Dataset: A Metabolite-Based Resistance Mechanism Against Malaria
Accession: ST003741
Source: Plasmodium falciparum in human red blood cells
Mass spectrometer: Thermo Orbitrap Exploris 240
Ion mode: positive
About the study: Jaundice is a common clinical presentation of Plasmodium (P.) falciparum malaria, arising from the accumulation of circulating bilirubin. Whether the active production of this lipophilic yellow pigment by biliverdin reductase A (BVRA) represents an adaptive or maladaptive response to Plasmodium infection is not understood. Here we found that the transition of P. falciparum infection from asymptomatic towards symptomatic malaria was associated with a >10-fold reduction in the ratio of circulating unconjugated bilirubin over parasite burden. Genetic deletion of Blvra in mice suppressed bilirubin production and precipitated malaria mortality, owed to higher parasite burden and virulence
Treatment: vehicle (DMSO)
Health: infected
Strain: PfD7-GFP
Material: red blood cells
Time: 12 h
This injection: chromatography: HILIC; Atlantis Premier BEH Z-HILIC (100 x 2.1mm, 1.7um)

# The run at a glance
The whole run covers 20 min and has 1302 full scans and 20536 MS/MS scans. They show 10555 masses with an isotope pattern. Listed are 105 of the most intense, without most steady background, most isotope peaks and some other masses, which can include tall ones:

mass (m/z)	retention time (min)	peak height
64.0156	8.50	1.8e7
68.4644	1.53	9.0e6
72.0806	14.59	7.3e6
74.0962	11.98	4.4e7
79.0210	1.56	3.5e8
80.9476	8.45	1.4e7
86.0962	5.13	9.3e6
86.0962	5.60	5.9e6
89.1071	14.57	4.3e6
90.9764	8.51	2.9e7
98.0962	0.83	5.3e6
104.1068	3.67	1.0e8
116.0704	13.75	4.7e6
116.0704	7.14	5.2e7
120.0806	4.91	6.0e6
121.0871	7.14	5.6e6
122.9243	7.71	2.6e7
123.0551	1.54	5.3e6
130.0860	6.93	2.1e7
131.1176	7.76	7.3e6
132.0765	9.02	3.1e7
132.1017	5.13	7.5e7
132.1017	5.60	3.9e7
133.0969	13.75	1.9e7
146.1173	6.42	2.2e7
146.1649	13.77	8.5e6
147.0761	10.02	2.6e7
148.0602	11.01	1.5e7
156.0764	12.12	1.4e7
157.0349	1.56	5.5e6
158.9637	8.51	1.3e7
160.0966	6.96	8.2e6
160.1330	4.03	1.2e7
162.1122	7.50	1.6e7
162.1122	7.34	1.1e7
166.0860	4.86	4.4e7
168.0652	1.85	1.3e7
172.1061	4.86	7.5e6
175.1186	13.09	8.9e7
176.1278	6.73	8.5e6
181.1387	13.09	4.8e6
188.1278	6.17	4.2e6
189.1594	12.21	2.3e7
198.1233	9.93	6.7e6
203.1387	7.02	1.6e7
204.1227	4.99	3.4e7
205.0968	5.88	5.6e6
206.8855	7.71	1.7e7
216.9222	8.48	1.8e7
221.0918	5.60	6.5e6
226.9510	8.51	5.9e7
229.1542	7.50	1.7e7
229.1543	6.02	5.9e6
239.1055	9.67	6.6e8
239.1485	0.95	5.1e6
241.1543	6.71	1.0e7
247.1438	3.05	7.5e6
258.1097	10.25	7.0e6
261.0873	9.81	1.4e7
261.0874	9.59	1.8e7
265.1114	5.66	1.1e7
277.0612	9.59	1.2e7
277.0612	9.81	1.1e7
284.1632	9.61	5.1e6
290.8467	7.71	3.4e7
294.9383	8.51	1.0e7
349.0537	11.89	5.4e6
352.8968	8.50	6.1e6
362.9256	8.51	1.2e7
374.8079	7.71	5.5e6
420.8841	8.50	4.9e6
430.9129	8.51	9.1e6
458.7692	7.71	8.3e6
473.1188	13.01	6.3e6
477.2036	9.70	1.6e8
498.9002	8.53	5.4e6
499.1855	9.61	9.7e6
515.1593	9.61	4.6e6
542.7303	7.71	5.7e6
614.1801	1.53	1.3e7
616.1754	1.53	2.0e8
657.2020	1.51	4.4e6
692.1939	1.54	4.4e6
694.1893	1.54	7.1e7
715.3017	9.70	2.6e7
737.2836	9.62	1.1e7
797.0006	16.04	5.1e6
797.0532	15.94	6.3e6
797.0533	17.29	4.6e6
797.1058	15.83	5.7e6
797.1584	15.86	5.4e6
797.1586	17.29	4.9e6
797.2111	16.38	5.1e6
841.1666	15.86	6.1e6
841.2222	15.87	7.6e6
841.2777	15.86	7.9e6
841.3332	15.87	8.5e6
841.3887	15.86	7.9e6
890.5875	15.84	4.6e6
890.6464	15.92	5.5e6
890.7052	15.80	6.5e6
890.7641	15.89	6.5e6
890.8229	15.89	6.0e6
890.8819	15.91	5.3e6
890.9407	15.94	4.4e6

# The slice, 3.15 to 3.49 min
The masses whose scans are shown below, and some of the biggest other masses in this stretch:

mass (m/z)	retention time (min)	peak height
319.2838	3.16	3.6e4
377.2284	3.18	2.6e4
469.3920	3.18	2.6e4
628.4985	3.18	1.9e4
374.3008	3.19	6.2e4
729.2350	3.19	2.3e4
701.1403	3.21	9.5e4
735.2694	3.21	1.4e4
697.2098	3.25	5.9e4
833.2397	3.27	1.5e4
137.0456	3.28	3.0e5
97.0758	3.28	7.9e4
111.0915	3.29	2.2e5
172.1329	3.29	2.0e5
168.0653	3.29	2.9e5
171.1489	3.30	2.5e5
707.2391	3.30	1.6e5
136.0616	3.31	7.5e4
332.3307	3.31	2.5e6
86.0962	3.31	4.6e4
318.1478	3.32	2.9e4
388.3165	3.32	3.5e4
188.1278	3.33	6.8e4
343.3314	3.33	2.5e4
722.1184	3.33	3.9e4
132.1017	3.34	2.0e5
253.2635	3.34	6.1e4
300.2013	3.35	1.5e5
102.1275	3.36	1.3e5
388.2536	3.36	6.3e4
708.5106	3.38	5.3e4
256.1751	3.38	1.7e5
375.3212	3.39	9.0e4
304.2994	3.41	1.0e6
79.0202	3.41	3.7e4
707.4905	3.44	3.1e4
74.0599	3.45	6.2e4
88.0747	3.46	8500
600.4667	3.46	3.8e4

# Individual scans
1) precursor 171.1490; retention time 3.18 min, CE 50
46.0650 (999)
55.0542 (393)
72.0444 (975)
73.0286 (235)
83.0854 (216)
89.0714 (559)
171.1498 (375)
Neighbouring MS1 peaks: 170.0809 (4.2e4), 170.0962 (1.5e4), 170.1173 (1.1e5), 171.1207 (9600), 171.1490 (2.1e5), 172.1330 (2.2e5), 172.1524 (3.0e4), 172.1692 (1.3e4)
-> [M+H]+ of C9H18N2O: 3-Cyclohexyl-1,1-dimethylurea, CN(C)C(=O)NC1CCCCC1. Confidence 0.92.
Ranked candidates for C9H18N2O [M+H]+:
- 3-Cyclohexyl-1,1-dimethylurea, CN(C)C(=O)NC1CCCCC1 92%
- none of these 8%
Peak assignments:
- 46.0650 C2H8N+
- 55.0542 C4H7+
- 72.0444 C3H6NO+ (C6H13N lost)
- 83.0854 C6H11+ from *C1CCCCC1
- 89.0714 C3H9N2O+ (C6H10 lost)
- 171.1498 C9H19N2O+ (precursor)

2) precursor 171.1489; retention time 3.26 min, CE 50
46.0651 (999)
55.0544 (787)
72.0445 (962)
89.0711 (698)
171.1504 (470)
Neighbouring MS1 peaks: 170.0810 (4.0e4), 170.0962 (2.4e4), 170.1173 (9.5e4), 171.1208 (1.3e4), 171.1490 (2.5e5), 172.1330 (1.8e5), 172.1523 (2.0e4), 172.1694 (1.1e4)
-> Likely formula C9H18N2O ([M+H]+, ion C9H19N2O+). Confidence 0.99.
Ranked candidates for C9H18N2O [M+H]+:
- 3-Cyclohexyl-1,1-dimethylurea, CN(C)C(=O)NC1CCCCC1 19%
- none of these 81%
Peak assignments:
- 46.0651 C2H8N+
- 55.0544 C4H7+
- 72.0445 C3H6NO+ (C6H13N lost)
- 89.0711 C3H9N2O+ (C6H10 lost)
- 171.1504 C9H19N2O+ (precursor)

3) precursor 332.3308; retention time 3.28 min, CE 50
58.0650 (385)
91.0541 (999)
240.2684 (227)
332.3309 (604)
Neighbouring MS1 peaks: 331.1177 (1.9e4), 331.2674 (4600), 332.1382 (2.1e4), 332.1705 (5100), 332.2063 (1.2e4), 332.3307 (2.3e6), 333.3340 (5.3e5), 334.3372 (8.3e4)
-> [M]+ of C23H42N: Benzyl-dimethyl-tetradecylammonium, CCCCCCCCCCCCCC[N+](C)(C)Cc1ccccc1, or an isomer much like it. Confidence 0.97. Class: Benzene and substituted derivatives.
Peak assignments:
- 58.0650 C3H8N+
- 91.0541 C7H7+
- 240.2684 C16H34N+ (C7H8 lost)
- 332.3309 C23H42N+ (precursor)

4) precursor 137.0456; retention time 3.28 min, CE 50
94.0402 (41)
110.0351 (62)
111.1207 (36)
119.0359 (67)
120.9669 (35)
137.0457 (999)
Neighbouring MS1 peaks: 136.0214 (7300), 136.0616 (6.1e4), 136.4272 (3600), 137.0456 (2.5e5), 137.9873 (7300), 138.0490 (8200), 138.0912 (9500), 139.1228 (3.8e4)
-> Likely formula C5H4N4O ([M+H]+, ion C5H5N4O+). Confidence 0.95.
Ranked candidates for C5H4N4O [M+H]+:
- Hypoxanthine, Oc1ncnc2nc[nH]c12 37%
- Allopurinol, Oc1ncnc2n[nH]cc12 5%
- 4-hydroxyimidazo[4,5-b]pyrazine, On1ccnc2ncnc1-2 3%
- none of these 55%
Peak assignments:
- 94.0402 C4H4N3+ (HNCO lost)
- 110.0351 C4H4N3O+ (HCN lost)
- 119.0359 C5H3N4+ (H2O lost)
- 137.0457 C5H5N4O+ (precursor)

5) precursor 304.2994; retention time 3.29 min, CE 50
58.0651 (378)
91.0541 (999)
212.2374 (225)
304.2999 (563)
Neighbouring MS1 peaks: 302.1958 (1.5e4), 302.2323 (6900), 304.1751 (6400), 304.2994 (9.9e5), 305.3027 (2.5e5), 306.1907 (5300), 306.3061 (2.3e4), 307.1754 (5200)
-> [M]+ of C21H38N: Benzododecinium, CCCCCCCCCCCC[N+](C)(C)Cc1ccccc1, or an isomer much like it. Confidence 0.97.
Peak assignments:
- 58.0651 C3H8N+
- 91.0541 C7H7+
- 212.2374 C14H30N+ (C7H8 lost)
- 304.2999 C21H38N+ (precursor)

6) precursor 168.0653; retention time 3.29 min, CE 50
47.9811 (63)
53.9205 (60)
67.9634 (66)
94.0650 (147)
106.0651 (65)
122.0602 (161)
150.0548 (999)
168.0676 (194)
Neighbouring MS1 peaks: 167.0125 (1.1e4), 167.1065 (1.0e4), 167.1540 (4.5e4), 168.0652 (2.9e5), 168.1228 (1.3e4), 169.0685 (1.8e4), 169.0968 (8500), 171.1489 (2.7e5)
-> Likely formula C8H9NO3 ([M+H]+, ion C8H10NO3+). Confidence 0.99.
Ranked candidates for C8H9NO3 [M+H]+:
- Pyridoxal, Cc1ncc(CO)c(C=O)c1O 15%
- none of these 85%
Peak assignments:
- 94.0650 C6H8N+ (C2H2O3 lost)
- 106.0651 C7H8N+ (CH2O3 lost)
- 122.0602 C7H8NO+ (CH2O2 lost)
- 150.0548 C8H8NO2+ (H2O lost)

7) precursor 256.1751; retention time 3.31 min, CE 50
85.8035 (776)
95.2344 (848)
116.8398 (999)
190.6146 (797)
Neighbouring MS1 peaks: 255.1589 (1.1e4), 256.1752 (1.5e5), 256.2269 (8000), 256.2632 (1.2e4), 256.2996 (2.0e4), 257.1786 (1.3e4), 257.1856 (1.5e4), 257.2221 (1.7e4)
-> Ion formula probably C10H26NO6+. Another ion of the same compound would help confirm this. Much of the strong signal is not assigned to this ion.

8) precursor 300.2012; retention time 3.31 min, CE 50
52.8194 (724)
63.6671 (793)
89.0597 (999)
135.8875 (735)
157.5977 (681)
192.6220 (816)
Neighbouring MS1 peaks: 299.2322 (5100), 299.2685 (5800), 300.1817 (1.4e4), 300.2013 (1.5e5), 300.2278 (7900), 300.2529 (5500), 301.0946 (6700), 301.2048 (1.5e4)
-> The ion is C12H30NO7+. A better scan would help confirm this. Much of the strong signal is not assigned to this ion.

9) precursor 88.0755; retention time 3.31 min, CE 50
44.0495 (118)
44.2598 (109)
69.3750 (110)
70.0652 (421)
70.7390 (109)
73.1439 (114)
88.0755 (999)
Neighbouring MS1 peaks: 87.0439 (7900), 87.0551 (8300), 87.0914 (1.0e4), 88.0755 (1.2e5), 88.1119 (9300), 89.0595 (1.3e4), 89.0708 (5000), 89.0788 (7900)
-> Likely formula C4H9NO ([M+H]+, ion C4H10NO+). A better scan would help confirm this. Confidence 0.86.
Ranked candidates for C4H9NO [M+H]+:
- Dimethylacetamide, CC(=O)N(C)C 22%
- 3-aminobutan-2-one, CC(=O)C(C)N 4%
- none of these 74%
Peak assignments:
- 44.0495 C2H6N+ (C2H4O lost)
- 70.0652 C4H8N+ (H2O lost)
- 88.0755 C4H10NO+ (precursor)

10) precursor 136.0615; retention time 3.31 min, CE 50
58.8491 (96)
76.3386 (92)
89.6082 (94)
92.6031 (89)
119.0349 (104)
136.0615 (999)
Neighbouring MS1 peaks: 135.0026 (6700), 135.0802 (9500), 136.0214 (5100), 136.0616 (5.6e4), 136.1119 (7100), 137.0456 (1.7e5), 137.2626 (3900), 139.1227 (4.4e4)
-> The ion is C5H6N5+. A better scan would help confirm this.

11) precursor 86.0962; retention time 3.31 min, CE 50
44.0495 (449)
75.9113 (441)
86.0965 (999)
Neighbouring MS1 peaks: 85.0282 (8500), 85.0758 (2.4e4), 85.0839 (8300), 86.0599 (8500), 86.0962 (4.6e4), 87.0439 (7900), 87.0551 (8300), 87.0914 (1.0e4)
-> Likely formula C5H11N ([M+H]+, ion C5H12N+). A better scan would help confirm this. Confidence 0.73.
Ranked candidates for C5H11N [M+H]+:
- Piperidine, C1CCNCC1 36%
- Cyclopentylamine, NC1CCCC1 4%
- none of these 60%
Peak assignments:
- 44.0495 C2H6N+ (C3H6 lost)
- 86.0965 C5H12N+ (precursor)

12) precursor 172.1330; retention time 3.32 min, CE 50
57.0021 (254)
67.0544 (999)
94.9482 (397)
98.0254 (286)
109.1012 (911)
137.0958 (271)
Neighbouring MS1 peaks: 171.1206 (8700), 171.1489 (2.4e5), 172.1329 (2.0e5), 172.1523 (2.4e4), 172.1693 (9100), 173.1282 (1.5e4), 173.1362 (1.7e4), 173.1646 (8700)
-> The ion is C9H18NO2+. Confidence 1.00.
Peak assignments:
- 67.0544 C5H7+
- 109.1012 C8H13+ (CH5NO2 lost)
- 137.0958 C9H13O+ (H2O + NH3 lost)

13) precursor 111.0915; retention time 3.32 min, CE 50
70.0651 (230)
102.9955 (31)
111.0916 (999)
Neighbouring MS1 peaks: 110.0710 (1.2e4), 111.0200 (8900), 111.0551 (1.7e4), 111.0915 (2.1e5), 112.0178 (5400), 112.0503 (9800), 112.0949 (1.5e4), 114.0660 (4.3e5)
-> The ion is C6H11N2+. A better scan would help confirm this. Confidence 0.98.
Peak assignments:
- 70.0651 C4H8N+ (C2H3N lost)
- 111.0916 C6H11N2+ (precursor)

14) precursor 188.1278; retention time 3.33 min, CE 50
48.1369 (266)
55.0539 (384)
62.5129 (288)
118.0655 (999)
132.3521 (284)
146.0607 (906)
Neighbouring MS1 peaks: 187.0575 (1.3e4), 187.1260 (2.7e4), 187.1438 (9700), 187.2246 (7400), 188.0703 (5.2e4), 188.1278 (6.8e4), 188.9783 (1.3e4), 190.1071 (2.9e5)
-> Ion formula probably C9H18NO3+. A better scan would help confirm this. Much of the strong signal is not assigned to this ion.

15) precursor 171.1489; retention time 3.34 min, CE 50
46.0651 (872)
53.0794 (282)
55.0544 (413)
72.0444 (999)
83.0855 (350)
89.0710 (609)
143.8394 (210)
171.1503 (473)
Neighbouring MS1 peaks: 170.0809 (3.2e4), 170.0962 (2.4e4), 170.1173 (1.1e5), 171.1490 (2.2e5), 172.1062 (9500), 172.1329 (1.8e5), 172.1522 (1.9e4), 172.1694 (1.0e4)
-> [M+H]+ of C9H18N2O: 3-Cyclohexyl-1,1-dimethylurea, CN(C)C(=O)NC1CCCCC1. Confidence 0.92. Class: Organic carbonic acids and derivatives.
Ranked candidates for C9H18N2O [M+H]+:
- 3-Cyclohexyl-1,1-dimethylurea, CN(C)C(=O)NC1CCCCC1 92%
- none of these 8%
Peak assignments:
- 46.0651 C2H8N+
- 55.0544 C4H7+
- 72.0444 C3H6NO+ (C6H13N lost)
- 83.0855 C6H11+ from *C1CCCCC1
- 89.0710 C3H9N2O+ (C6H10 lost)
- 171.1503 C9H19N2O+ (precursor)

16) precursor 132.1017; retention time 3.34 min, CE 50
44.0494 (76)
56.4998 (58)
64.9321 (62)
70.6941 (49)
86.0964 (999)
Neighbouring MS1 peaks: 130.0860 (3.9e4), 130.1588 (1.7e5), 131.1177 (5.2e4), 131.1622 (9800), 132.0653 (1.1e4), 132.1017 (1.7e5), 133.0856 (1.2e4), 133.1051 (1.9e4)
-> Likely formula C6H13NO2 ([M+H]+, ion C6H14NO2+). Confidence 0.83. Class: Carboxylic acids and derivatives.
Ranked candidates for C6H13NO2 [M+H]+:
- Leucine, CC(C)CC(N)C(=O)O 34%
- Isoleucine, CCC(C)C(N)C(=O)O 5%
- none of these 61%
Peak assignments:
- 44.0494 C2H6N+ (C4H8O2 lost)
- 86.0964 C5H12N+ (CH2O2 lost)

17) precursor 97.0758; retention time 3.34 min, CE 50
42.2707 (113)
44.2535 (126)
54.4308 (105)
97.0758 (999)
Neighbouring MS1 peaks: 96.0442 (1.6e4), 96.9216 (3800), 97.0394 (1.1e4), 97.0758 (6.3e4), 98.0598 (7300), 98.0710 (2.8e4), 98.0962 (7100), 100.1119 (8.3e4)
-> The ion is C5H9N2+. A better scan would help confirm this.

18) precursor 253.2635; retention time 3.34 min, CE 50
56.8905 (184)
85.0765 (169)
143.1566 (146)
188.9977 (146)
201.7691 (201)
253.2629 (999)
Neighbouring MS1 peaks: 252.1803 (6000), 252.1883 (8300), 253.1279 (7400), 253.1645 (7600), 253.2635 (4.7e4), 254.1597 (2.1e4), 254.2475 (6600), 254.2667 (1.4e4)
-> Ion formula probably C16H33N2+. A better scan would help confirm this.

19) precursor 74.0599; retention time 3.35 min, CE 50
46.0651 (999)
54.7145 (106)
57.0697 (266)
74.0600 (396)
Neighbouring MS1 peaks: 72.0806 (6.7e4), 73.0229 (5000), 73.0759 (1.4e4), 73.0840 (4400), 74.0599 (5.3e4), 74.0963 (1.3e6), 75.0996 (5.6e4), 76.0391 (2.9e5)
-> Likely formula C3H7NO ([M+H]+, ion C3H8NO+). Confidence 0.98. The spectrum may be mixed.
Ranked candidates for C3H7NO [M+H]+:
- Dimethylformamide, CN(C)C=O 49%
- N-Methylacetamide, CNC(C)=O 11%
- none of these 40%
Peak assignments:
- 46.0651 C2H8N+ (CO lost)
- 74.0600 C3H8NO+ (precursor)

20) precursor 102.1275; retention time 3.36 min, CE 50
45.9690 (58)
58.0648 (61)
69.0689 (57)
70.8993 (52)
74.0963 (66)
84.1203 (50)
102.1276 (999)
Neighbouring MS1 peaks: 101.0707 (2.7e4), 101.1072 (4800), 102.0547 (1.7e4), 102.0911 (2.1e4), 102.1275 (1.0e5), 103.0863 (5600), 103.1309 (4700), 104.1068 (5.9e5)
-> Likely formula C6H15N ([M+H]+, ion C6H16N+).

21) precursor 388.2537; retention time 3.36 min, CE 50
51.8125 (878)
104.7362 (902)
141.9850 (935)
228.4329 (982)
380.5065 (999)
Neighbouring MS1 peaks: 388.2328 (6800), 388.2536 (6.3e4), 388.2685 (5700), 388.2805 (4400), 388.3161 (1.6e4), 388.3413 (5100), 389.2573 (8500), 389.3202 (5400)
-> Ion formula probably C16H38NO9+. A better scan would help confirm this. Much of the strong signal is not assigned to this ion.

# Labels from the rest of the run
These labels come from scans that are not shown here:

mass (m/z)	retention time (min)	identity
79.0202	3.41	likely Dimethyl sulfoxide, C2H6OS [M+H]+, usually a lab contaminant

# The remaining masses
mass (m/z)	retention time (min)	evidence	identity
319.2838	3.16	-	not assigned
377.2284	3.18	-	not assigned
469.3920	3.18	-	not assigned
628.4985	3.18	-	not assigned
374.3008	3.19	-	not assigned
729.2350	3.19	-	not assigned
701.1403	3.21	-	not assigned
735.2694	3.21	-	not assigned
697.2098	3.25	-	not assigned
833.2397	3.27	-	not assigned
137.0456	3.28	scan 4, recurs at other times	probably C5H4N4O [M+H]+ (perhaps background, or a peak's tail)
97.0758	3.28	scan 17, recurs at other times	probably C5H9N2+ (perhaps background, or a peak's tail)
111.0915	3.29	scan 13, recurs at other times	probably C6H11N2+ (perhaps background, or a peak's tail)
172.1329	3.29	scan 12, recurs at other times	C9H18NO2+ (perhaps background, or a peak's tail)
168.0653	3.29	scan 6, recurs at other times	probably C8H9NO3 [M+H]+ (perhaps background, or a peak's tail)
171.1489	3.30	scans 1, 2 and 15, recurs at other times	3-Cyclohexyl-1,1-dimethylurea, C9H18N2O [M+H]+ (perhaps background, or a peak's tail)
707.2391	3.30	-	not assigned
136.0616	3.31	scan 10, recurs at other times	probably C5H6N5+ (perhaps background, or a peak's tail)
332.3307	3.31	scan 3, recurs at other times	Benzyl-dimethyl-tetradecylammonium or an isomer, C23H42N [M]+, usually a lab contaminant (perhaps background, or a peak's tail)
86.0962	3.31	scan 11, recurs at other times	probably C5H11N [M+H]+ (perhaps background, or a peak's tail)
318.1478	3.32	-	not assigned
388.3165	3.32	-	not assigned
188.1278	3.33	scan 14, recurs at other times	tentatively C9H18NO3+ (the spectrum may be mixed) (perhaps background, or a peak's tail)
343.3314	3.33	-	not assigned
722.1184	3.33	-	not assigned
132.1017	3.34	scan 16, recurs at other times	probably C6H13NO2 [M+H]+ (perhaps background, or a peak's tail)
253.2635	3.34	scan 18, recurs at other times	tentatively C16H33N2+ (perhaps background, or a peak's tail)
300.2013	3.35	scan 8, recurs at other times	probably C12H30NO7+ (the spectrum may be mixed) (perhaps background, or a peak's tail)
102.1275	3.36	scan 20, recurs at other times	probably C6H15N [M+H]+ (perhaps background, or a peak's tail)
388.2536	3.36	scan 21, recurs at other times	tentatively C16H38NO9+ (the spectrum may be mixed) (perhaps background, or a peak's tail)
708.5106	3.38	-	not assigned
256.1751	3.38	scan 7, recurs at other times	tentatively C10H26NO6+ (the spectrum may be mixed) (perhaps background, or a peak's tail)
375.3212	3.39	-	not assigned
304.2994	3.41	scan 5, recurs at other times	Benzododecinium or an isomer, C21H38N [M]+, usually a lab contaminant (perhaps background, or a peak's tail)
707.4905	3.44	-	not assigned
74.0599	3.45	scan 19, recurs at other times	probably C3H7NO [M+H]+ (the spectrum may be mixed) (perhaps background, or a peak's tail)
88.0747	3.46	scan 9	probably C4H9NO [M+H]+
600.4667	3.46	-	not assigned